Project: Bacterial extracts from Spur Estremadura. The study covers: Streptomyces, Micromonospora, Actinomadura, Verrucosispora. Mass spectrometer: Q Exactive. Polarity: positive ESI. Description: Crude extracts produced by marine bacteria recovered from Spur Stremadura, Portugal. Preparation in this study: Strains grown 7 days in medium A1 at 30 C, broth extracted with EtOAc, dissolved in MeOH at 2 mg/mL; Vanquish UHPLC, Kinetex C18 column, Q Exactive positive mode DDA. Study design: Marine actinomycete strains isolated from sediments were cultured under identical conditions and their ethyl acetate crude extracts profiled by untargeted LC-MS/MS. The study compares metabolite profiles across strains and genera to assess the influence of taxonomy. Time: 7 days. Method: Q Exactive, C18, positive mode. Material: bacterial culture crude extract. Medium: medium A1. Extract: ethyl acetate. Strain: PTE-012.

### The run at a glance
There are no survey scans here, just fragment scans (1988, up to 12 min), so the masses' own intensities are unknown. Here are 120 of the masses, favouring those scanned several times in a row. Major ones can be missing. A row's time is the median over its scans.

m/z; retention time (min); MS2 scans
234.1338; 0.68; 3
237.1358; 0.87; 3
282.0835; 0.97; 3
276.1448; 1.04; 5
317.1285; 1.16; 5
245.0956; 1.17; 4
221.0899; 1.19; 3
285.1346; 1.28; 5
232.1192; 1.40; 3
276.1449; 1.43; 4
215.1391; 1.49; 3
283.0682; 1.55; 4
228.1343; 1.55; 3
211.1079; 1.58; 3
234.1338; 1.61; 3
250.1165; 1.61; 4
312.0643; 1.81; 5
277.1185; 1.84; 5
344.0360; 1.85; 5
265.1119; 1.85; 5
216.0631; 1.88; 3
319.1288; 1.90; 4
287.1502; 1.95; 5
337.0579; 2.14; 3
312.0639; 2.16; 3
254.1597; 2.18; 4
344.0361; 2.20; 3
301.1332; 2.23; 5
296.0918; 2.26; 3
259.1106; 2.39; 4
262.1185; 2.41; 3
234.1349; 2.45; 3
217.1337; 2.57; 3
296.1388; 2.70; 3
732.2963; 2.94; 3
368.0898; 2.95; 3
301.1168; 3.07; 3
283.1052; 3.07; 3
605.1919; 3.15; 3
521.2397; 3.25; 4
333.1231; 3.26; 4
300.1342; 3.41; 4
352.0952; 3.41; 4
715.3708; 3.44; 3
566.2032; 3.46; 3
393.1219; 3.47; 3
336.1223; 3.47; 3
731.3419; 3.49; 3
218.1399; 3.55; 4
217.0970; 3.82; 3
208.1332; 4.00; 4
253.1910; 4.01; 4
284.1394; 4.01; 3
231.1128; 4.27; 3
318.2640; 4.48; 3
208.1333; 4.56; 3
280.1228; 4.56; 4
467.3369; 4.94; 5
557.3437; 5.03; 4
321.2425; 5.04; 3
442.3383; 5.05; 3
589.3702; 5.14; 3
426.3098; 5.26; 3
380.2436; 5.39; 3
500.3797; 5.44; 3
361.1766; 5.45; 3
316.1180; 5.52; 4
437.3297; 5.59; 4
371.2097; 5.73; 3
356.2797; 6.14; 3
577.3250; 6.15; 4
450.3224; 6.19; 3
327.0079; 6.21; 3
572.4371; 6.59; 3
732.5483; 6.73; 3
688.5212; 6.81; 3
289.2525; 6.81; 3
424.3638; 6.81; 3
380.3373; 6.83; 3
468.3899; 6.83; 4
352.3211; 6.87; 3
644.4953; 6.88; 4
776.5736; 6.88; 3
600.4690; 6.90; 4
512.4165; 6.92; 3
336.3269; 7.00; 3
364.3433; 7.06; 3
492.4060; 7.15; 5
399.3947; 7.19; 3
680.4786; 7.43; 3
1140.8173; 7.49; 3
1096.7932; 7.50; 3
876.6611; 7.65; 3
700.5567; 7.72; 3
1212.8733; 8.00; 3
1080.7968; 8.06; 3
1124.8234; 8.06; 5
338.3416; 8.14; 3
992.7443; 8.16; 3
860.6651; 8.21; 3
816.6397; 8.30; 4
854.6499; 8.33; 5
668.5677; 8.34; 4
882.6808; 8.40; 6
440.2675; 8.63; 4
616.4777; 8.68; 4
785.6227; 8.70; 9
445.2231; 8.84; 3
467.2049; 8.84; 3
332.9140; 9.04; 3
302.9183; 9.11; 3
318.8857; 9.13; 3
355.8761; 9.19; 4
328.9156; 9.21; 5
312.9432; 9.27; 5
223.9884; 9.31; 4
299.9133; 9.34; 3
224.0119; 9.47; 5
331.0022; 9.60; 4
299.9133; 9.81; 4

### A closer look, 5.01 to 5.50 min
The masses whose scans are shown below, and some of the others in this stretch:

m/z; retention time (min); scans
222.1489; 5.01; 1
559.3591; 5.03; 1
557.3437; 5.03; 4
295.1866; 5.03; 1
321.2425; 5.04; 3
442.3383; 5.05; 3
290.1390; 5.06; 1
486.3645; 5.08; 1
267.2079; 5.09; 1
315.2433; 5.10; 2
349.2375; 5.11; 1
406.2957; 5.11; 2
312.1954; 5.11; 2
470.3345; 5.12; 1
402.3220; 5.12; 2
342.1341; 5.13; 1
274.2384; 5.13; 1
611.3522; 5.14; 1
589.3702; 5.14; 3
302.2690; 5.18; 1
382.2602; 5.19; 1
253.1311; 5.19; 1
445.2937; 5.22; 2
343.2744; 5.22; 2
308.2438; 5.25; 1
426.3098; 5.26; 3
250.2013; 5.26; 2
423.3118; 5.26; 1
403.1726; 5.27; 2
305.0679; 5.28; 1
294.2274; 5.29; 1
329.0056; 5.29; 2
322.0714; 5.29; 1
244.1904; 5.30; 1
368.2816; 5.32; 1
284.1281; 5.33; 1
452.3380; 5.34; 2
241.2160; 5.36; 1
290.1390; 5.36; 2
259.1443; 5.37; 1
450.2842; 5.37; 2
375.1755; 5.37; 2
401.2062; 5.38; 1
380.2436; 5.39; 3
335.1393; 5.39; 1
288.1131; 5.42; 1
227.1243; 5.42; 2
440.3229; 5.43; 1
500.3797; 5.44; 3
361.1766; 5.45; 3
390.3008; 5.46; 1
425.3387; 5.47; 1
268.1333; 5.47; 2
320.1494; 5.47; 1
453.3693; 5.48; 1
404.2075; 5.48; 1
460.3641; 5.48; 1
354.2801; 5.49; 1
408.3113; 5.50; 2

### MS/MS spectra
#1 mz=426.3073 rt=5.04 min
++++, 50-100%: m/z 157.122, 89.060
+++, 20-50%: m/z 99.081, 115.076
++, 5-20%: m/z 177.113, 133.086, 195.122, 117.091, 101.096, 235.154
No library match. No confident formula. Small ions: 115.076 C6H11O2+, 101.096 C6H13O+, 99.081 C6H11O+, 89.060 C4H9O2+.

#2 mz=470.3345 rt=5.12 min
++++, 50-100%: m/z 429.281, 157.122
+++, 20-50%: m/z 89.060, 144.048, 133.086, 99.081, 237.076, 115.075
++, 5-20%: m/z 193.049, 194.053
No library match. No confident formula. Small ions: 99.081 C6H11O+, 89.060 C4H9O2+.

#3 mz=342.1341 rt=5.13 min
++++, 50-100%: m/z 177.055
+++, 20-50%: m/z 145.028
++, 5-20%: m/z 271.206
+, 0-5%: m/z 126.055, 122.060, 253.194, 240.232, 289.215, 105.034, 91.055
The ion is C19H20NO5+.
Assigned peaks:
  145.028 = C9H5O2+
  177.055 = C10H9O3+

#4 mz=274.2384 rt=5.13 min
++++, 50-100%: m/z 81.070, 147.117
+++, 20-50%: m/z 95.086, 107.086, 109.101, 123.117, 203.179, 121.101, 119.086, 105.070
Level 3: related to the [M+NH4]+ ion of 2-(7-hydroxy-6-methyloctyl)-2H-furan-5-one, CC(O)C(C)CCCCCC1C=CC(=O)O1, with +C2H6 (+30.0470 Da). Formula C15H28O3, [M+NH4]+. The link is tentative.
Assigned peaks:
  81.070 = C6H9+
  95.086 = C7H11+
  105.070 = C8H9+
  107.086 = C8H11+
  109.101 = C8H13+
  119.086 = C9H11+
  121.101 = C9H13+
  123.117 = C9H15+
  147.117 = C11H15+
  203.179 = C15H23+

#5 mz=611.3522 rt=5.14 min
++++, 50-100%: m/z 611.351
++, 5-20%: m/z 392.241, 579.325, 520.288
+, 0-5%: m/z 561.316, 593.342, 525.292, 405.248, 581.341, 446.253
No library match. Formula candidates: C31H51N2O10+, score 0.20. Mass differences fit CH4O to 579.325, C3H9NO2 to 520.288.

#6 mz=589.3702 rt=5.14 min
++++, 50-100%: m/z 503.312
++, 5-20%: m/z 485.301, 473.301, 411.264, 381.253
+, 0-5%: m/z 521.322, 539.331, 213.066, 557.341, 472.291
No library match. Formula candidates: C29H53N2O10+, score 0.09.

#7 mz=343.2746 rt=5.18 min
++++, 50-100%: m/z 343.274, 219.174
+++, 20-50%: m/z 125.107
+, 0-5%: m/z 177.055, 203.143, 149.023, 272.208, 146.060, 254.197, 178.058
The ion is C22H35N2O+.
Assigned peaks:
  125.107 = C7H13N2+
  219.174 = C15H23O+
  343.274 = precursor

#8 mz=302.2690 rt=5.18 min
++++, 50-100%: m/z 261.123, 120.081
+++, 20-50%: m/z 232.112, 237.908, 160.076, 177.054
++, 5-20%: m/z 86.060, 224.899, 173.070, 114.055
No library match. No confident formula. Small ions: 86.060 C4H8NO+.

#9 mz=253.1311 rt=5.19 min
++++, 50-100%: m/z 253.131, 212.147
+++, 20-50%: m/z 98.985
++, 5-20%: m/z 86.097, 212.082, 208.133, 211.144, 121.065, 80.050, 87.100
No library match. No confident formula. Small ions: 121.065 C8H9O+, 86.097 C5H12N+, 80.050 C5H6N+.

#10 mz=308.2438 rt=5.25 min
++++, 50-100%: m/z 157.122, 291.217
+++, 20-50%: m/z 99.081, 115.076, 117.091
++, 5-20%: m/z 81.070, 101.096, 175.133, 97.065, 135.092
C15H34NO5+; most likely C15H30O5 as [M+NH4]+. No structure assigned.
Assigned peaks:
  81.070 = C6H9+
  97.065 = C6H9O+
  99.081 = C6H11O+
  101.096 = C6H13O+
  115.076 = C6H11O2+
  117.091 = C6H13O2+
  157.122 = C9H17O2+
  175.133 = C9H19O3+
  291.217 = C15H31O5+ (loss of NH3)

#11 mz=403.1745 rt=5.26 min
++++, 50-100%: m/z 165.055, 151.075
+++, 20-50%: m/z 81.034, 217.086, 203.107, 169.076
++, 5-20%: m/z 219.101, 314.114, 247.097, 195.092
Tentatively Magnone a, COc1ccc(C(=O)C2COC(c3ccc(OC)c(OC)c3)C2CO)cc1OC or a related isomer (C22H26O7, [M+H]+). Likely class: Furanoid lignans.
Assigned peaks:
  81.034 = C5H5O+
  151.075 = C9H11O2+
  165.055 = C9H9O3+
  203.107 = C13H15O2+
  217.086 = C13H13O3+
  219.101 = C13H15O3+
  247.097 = C14H15O4+
  314.114 = C18H18O5+•
Ranked candidates for C22H26O7 [M+H]+:
  Magnone a, COc1ccc(C(=O)C2COC(c3ccc(OC)c(OC)c3)C2CO)cc1OC: 0.33
  none of these: 0.67

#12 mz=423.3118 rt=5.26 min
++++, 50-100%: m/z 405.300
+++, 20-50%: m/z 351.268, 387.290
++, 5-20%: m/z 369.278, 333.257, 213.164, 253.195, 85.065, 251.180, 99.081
Best ion formula, uncertain: C25H43O5+.
Assigned peaks:
  85.065 = C5H9O+
  99.081 = C6H11O+
  213.164 = C16H21+
  333.257 = C25H33+
  351.268 = C25H35O+
  369.278 = C25H37O2+ (loss of 3 H2O)
  387.290 = C25H39O3+ (loss of 2 H2O)
  405.300 = C25H41O4+ (loss of H2O)
Ranked candidates for C25H42O5 [M+H]+:
  7-Methyl-cholic acid, CC(CCC(=O)O)C1CCC2C3C(CC(O)C12C)C1(C)CCC(O)CC1CC3(C)O: 0.07
  COC(=O)CCC(C)C1CCC2(O)C3CC(O)C4CC(O)CCC4(C)C3CCC12C: 0.07
  COC(=O)CCC(C)C1CCC2(O)C3C(O)CC4CC(O)CCC4(C)C3CCC12C: 0.03
  none of these: 0.83

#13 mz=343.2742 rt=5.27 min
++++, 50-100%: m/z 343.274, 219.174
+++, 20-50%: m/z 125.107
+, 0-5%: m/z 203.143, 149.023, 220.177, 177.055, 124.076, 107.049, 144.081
The ion is C22H35N2O+.
Assigned peaks:
  125.107 = C7H13N2+
  219.174 = C15H23O+
  343.274 = precursor

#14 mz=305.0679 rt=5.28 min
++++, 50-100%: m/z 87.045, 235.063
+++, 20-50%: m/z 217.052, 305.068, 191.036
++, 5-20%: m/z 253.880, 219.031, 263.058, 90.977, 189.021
Probably not a sample metabolite as such: iron adduct ion, FeC11H21O6+.

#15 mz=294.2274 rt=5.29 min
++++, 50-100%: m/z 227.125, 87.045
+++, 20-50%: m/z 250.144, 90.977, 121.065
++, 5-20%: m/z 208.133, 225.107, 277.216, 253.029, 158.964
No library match. No confident formula. Small ions: 87.045 C4H7O2+.

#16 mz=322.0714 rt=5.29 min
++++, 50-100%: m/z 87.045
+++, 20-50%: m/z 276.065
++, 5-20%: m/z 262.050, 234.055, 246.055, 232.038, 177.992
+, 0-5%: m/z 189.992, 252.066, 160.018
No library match. Formula candidates: C18H12NO5+, score 0.82; C10H16N3O7S+, score 0.11. The first would be C18H11NO5 as [M+H]+. Assuming C18H12NO5+: assigned product ions: 276.065 C17H10NO3+, 252.066 C15H10NO3+, 234.055 C15H8NO2+. Mass differences fit CH2O2 to 276.065, C2H4O2 to 262.050.

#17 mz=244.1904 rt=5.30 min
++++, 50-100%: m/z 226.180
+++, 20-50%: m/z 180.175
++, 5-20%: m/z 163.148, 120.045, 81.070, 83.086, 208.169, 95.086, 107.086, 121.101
C13H26NO3+; most likely C13H25NO3 as [M+H]+. No structure assigned.
Assigned peaks:
  81.070 = C6H9+
  83.086 = C6H11+
  95.086 = C7H11+
  107.086 = C8H11+
  121.101 = C9H13+
  163.148 = C12H19+
  180.175 = C12H22N+ (loss of CH2O2 + H2O)
  208.169 = C13H22NO+ (loss of 2 H2O)
  226.180 = C13H24NO2+ (loss of H2O)
Ranked candidates for C13H25NO3 [M+H]+:
  13-amino-13-oxotridecanoic acid, NC(=O)CCCCCCCCCCCC(=O)O (in silico): 0.21
  none of these: 0.79

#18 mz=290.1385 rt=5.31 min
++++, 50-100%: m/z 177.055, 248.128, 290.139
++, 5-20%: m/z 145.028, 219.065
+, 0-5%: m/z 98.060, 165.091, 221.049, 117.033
C16H20NO4+; most likely C16H19NO4 as [M+H]+. No structure assigned.
Assigned peaks:
  98.060 = C5H8NO+
  145.028 = C9H5O2+
  177.055 = C10H9O3+
  219.065 = C12H11O4+ (loss of C4H9N)
  248.128 = C14H18NO3+ (loss of C2H2O)
  290.139 = precursor
Ranked candidates for C16H19NO4 [M+H]+:
  COc1cc(C=CC(=O)N2CCCC2)ccc1OC(C)=O (in silico): 0.21
  none of these: 0.79

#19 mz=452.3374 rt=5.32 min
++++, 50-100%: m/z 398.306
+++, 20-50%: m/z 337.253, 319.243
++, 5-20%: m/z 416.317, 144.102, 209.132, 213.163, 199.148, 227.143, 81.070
C26H46NO5+; most likely C26H45NO5 as [M+H]+. No structure assigned.
Assigned peaks:
  81.070 = C6H9+
  144.102 = C7H14NO2+
  199.148 = C15H19+
  209.132 = C16H17+
  213.163 = C16H21+
  227.143 = C16H19O+
  319.243 = C24H31+
  337.253 = C24H33O+
  398.306 = C26H40NO2+ (loss of 3 H2O)
  416.317 = C26H42NO3+ (loss of 2 H2O)

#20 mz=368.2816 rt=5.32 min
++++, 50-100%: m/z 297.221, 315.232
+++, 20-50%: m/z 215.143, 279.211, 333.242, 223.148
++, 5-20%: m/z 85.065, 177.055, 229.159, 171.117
C21H38NO4+; most likely C21H34O4 as [M+NH4]+. No structure assigned.
Assigned peaks:
  85.065 = C5H9O+
  171.117 = C13H15+
  177.055 = C10H9O3+
  279.211 = C21H27+
  297.221 = C21H29O+
  315.232 = C21H31O2+ (loss of 2 H2O + NH3)
  333.242 = C21H33O3+ (loss of H2O + NH3)
Ranked candidates for C21H34O4 [M+NH4]+:
  Tetrahydrocorticosterone, CC12CC(O)C3C(CCC4CC(O)CCC43C)C1CCC2C(=O)CO: 0.18
  CC(=O)C1CCC2C3C(O)CC4CC(O)CCC4(C)C3CC(O)C12C: 0.16
  CC(=O)C1CCC2C3CC(O)C4CC(O)CCC4(C)C3C(O)CC12C: 0.07
  CC(=O)C1CCC2C3CCC4(O)CC(O)CCC4(C)C3C(O)CC12C: 0.06
  CC(=O)C1CCC2C3C(O)CC4CC(O)CCC4(C)C3C(O)CC12C: 0.05
  none of these: 0.48

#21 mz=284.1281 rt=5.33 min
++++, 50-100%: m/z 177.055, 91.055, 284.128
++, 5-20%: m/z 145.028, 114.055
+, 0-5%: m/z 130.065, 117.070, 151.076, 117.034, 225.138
[M+H]+ of C17H17NO3, probably N-benzyl-3-(4-hydroxy-3-methoxyphenyl)prop-2-enamide, COc1cc(C=CC(=O)NCc2ccccc2)ccc1O.
Assigned peaks:
  91.055 = C7H7+ benzyl/tropylium
  114.055 = C5H8NO2+
  130.065 = C9H8N+
  145.028 = C9H5O2+
  177.055 = C10H9O3+ feruloyl acylium
  284.128 = precursor
Ranked candidates for C17H17NO3 [M+H]+:
  N-benzyl-3-(4-hydroxy-3-methoxyphenyl)prop-2-enamide, COc1cc(C=CC(=O)NCc2ccccc2)ccc1O: 0.83
  none of these: 0.17

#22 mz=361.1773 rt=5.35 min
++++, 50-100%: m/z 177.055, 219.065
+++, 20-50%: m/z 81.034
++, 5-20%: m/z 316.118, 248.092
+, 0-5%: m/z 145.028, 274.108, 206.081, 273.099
Best ion formula, uncertain: C19H25N2O5+.
Assigned peaks:
  81.034 = C5H5O+
  177.055 = C10H9O3+
  219.065 = C12H11O4+
  248.092 = C13H14NO4+
  316.118 = C17H18NO5+ (loss of C2H7N)

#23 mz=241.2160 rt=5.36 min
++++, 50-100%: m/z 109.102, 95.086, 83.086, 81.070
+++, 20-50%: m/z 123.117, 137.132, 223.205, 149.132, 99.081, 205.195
The ion is C15H29O2+.
Assigned peaks:
  81.070 = C6H9+
  83.086 = C6H11+
  95.086 = C7H11+
  99.081 = C6H11O+
  109.102 = C8H13+
  123.117 = C9H15+
  137.132 = C10H17+
  205.195 = C15H25+ (loss of 2 H2O)
  223.205 = C15H27O+ (loss of H2O)

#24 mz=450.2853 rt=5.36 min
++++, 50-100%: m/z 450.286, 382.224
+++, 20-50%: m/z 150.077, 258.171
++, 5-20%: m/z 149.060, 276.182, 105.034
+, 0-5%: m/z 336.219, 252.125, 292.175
C25H40NO6+; most likely C25H39NO6 as [M+H]+. No structure assigned. This scan alone may not settle the call.
Assigned peaks:
  105.034 = C7H5O+
  149.060 = C9H9O2+
  258.171 = C13H24NO4+
  276.182 = C13H26NO5+
  336.219 = C19H30NO4+
  382.224 = C20H32NO6+ (loss of C5H8)
  450.286 = precursor

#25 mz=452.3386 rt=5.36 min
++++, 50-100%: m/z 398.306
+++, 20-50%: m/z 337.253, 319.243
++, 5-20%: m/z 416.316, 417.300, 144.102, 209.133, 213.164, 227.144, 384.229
C26H46NO5+; most likely C26H45NO5 as [M+H]+. No structure assigned.
Assigned peaks:
  144.102 = C7H14NO2+
  209.133 = C16H17+
  213.164 = C16H21+
  227.144 = C16H19O+
  319.243 = C24H31+
  337.253 = C24H33O+
  398.306 = C26H40NO2+ (loss of 3 H2O)
  416.316 = C26H42NO3+ (loss of 2 H2O)
  417.300 = C26H41O4+ (loss of H2O + NH3)

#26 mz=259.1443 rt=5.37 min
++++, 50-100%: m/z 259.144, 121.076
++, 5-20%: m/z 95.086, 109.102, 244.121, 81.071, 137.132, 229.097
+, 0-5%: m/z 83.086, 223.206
C15H19N2O2+; most likely C15H18N2O2 as [M+H]+. No structure assigned.
Assigned peaks:
  81.071 = C6H9+
  83.086 = C6H11+
  95.086 = C7H11+
  109.102 = C8H13+
  121.076 = C7H9N2+
  229.097 = C13H13N2O2+ (loss of C2H6)
  244.121 = C14H16N2O2+•
  259.144 = precursor

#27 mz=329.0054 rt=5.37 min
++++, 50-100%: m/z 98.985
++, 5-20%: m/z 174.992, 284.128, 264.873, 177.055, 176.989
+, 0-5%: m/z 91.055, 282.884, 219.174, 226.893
Likely inorganic or metal-containing ion.

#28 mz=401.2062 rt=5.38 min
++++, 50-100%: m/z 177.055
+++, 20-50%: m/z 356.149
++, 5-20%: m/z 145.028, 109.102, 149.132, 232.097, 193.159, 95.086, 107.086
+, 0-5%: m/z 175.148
C22H29N2O5+; most likely C22H28N2O5 as [M+H]+. No structure assigned.
Assigned peaks:
  95.086 = C7H11+
  107.086 = C8H11+
  109.102 = C8H13+
  145.028 = C9H5O2+
  149.132 = C11H17+
  175.148 = C13H19+
  177.055 = C10H9O3+
  193.159 = C13H21O+
  232.097 = C13H14NO3+
  356.149 = C20H22NO5+ (loss of C2H7N)

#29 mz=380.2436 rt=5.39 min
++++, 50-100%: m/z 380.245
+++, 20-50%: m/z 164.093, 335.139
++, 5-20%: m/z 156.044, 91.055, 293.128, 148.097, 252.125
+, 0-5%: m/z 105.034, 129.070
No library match. No confident formula. Small ions: 148.097 C6H14NO3+, 129.070 C10H9+, 91.055 C7H7+.

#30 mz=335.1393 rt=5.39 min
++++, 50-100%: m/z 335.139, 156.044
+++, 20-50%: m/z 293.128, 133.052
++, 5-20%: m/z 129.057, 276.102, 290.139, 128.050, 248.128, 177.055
Best ion formula, uncertain: C20H19N2O3+.
Assigned peaks:
  128.050 = C9H6N+
  129.057 = C9H7N+•
  133.052 = C8H7NO+•
  156.044 = C10H6NO+
  177.055 = C10H9O3+
  276.102 = C18H14NO2+ (loss of C2H5NO)
  293.128 = C18H17N2O2+ (loss of C2H2O)
  335.139 = precursor

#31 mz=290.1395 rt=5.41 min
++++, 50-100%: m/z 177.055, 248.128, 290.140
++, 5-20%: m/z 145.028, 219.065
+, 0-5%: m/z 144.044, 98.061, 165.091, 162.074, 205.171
C16H20NO4+; most likely C16H19NO4 as [M+H]+. No structure assigned.
Assigned peaks:
  144.044 = C9H6NO+
  145.028 = C9H5O2+
  177.055 = C10H9O3+
  219.065 = C12H11O4+ (loss of C4H9N)
  248.128 = C14H18NO3+ (loss of C2H2O)
  290.140 = precursor
Ranked candidates for C16H19NO4 [M+H]+:
  COc1cc(C=CC(=O)N2CCCC2)ccc1OC(C)=O (in silico): 0.21
  none of these: 0.79

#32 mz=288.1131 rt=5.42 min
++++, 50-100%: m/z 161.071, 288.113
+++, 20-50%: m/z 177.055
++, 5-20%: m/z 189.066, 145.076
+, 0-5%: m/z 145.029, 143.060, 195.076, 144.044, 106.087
Best ion formula, uncertain: C18H14N3O+.
Assigned peaks:
  145.076 = C9H9N2+
  161.071 = C9H9N2O+
  288.113 = precursor

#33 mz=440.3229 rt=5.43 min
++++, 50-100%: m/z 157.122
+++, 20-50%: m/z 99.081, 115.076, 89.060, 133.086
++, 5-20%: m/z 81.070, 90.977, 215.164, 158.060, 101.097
C21H46NO8+; most likely C21H42O8 as [M+NH4]+. No structure assigned. Likely class: Organooxygen compounds.
Assigned peaks:
  81.070 = C6H9+
  89.060 = C4H9O2+
  99.081 = C6H11O+
  101.097 = C6H13O+
  115.076 = C6H11O2+
  133.086 = C6H13O3+
  157.122 = C9H17O2+
  158.060 = C10H8NO+
  215.164 = C12H23O3+
Ranked candidates for C21H42O8 [M+NH4]+:
  C=CCOCC(C)OCC(C)OCC(C)OCC(C)OCCOCCOCCO (in silico): 0.20
  none of these: 0.80

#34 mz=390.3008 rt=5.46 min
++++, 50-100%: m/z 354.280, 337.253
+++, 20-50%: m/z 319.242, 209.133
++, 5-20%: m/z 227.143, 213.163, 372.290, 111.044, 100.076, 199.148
Level 3: related to the [M+H-H2O]+ ion of glycocholic acid, CC(CCC(=O)NCC(=O)O)C1CCC2C3C(O)CC4CC(O)CCC4(C)C3CC(O)C12C, with -C2H2O2 (-58.0055 Da). That gives C24H40NO3+. The formula is firmer than the structure.
Assigned peaks:
  100.076 = C5H10NO+
  199.148 = C15H19+
  209.133 = C16H17+
  213.163 = C16H21+
  319.242 = C24H31+
  337.253 = C24H33O+ (loss of 2 H2O + NH3)
  354.280 = C24H36NO+ (loss of 2 H2O)
  372.290 = C24H38NO2+ (loss of H2O)

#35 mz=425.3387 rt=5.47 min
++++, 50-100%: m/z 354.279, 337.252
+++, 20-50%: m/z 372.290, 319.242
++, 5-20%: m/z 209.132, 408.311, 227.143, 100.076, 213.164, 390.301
[M+NH4]+ of C24H41NO4; best candidate, uncertain: CC(CCC(N)=O)C1CCC2C3C(O)CC4CC(O)CCC4(C)C3CC(O)C12C.
Assigned peaks:
  100.076 = C5H10NO+
  209.132 = C16H17+
  213.164 = C16H21+
  227.143 = C16H19O+
  354.279 = C24H36NO+
  372.290 = C24H38NO2+ (loss of 2 H2O + NH3)
  390.301 = C24H40NO3+ (loss of H2O + NH3)
  408.311 = C24H42NO4+ (loss of NH3)
Ranked candidates for C24H41NO4 [M+NH4]+:
  CC(CCC(N)=O)C1CCC2C3C(O)CC4CC(O)CCC4(C)C3CC(O)C12C: 0.57
  none of these: 0.43

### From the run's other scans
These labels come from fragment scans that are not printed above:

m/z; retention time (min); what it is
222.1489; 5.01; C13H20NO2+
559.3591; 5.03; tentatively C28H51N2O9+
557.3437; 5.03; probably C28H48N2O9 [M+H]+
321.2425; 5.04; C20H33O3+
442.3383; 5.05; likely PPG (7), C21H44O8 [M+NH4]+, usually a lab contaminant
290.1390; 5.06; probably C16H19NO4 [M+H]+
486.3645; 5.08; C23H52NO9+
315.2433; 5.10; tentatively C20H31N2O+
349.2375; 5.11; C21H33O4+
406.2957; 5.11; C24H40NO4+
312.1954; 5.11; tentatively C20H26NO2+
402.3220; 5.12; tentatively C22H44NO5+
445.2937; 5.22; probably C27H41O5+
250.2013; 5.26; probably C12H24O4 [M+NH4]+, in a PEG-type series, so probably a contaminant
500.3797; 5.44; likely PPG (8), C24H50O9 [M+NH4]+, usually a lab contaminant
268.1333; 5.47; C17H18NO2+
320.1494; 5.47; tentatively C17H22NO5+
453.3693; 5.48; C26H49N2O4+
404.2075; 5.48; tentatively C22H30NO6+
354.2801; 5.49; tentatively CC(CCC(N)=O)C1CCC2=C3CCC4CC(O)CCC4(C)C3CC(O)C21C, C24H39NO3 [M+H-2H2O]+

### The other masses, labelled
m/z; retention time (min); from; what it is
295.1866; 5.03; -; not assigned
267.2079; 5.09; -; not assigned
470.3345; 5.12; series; likely a PEG-type polymer or detergent, one of a series 44.026 Da apart in neutral mass
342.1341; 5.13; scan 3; C19H20NO5+
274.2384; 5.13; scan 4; probably C15H28O3 [M+NH4]+
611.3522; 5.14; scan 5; not assigned
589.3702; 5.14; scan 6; not assigned
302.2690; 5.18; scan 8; not assigned
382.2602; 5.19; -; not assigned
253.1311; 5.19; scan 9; not assigned
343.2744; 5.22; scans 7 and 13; C22H35N2O+
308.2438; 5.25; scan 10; probably C15H30O5 [M+NH4]+
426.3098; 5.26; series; likely a PEG-type polymer or detergent, one of a series 44.026 Da apart in neutral mass
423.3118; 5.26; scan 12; tentatively C25H43O5+
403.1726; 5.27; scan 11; tentatively Magnone a or an isomer, C22H26O7 [M+H]+
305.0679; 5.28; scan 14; probably an iron adduct ion
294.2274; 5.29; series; likely a PEG-type polymer or detergent, one of a series 44.026 Da apart in neutral mass
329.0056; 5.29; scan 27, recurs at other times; probably an inorganic or metal-containing ion (perhaps background, or a peak's tail)
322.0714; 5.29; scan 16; not assigned
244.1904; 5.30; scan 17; probably C13H25NO3 [M+H]+
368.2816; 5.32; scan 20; probably C21H34O4 [M+NH4]+
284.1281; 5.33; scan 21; likely N-benzyl-3-(4-hydroxy-3-methoxyphenyl)prop-2-enamide, C17H17NO3 [M+H]+
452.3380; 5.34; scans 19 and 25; probably C26H45NO5 [M+H]+
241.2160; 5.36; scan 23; C15H29O2+
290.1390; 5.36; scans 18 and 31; probably C16H19NO4 [M+H]+
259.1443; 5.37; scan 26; probably C15H18N2O2 [M+H]+
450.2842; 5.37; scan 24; probably C25H39NO6 [M+H]+
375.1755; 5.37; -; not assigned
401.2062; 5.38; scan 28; probably C22H28N2O5 [M+H]+
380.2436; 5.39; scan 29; not assigned
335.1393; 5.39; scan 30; tentatively C20H19N2O3+
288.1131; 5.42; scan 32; tentatively C18H14N3O+
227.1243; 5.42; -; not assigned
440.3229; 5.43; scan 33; probably C21H42O8 [M+NH4]+
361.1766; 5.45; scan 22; tentatively C19H25N2O5+
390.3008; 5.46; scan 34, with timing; probably [M+H-H2O]+ of the molecule that gives 425.3387 (C24H41NO4)
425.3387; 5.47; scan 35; tentatively CC(CCC(N)=O)C1CCC2C3C(O)CC4CC(O)CCC4(C)C3CC(O)C12C, C24H41NO4 [M+NH4]+
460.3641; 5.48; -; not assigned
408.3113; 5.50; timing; probably [M+H]+ of the molecule that gives 425.3387 (C24H41NO4)

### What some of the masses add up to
- At 5.47 min, 3 masses probably come from one molecule, tentatively CC(CCC(N)=O)C1CCC2C3C(O)CC4CC(O)CCC4(C)C3CC(O)C12C (C24H41NO4): 425.3387 [M+NH4]+, 408.3113 [M+H]+ and 390.3008 [M+H-H2O]+.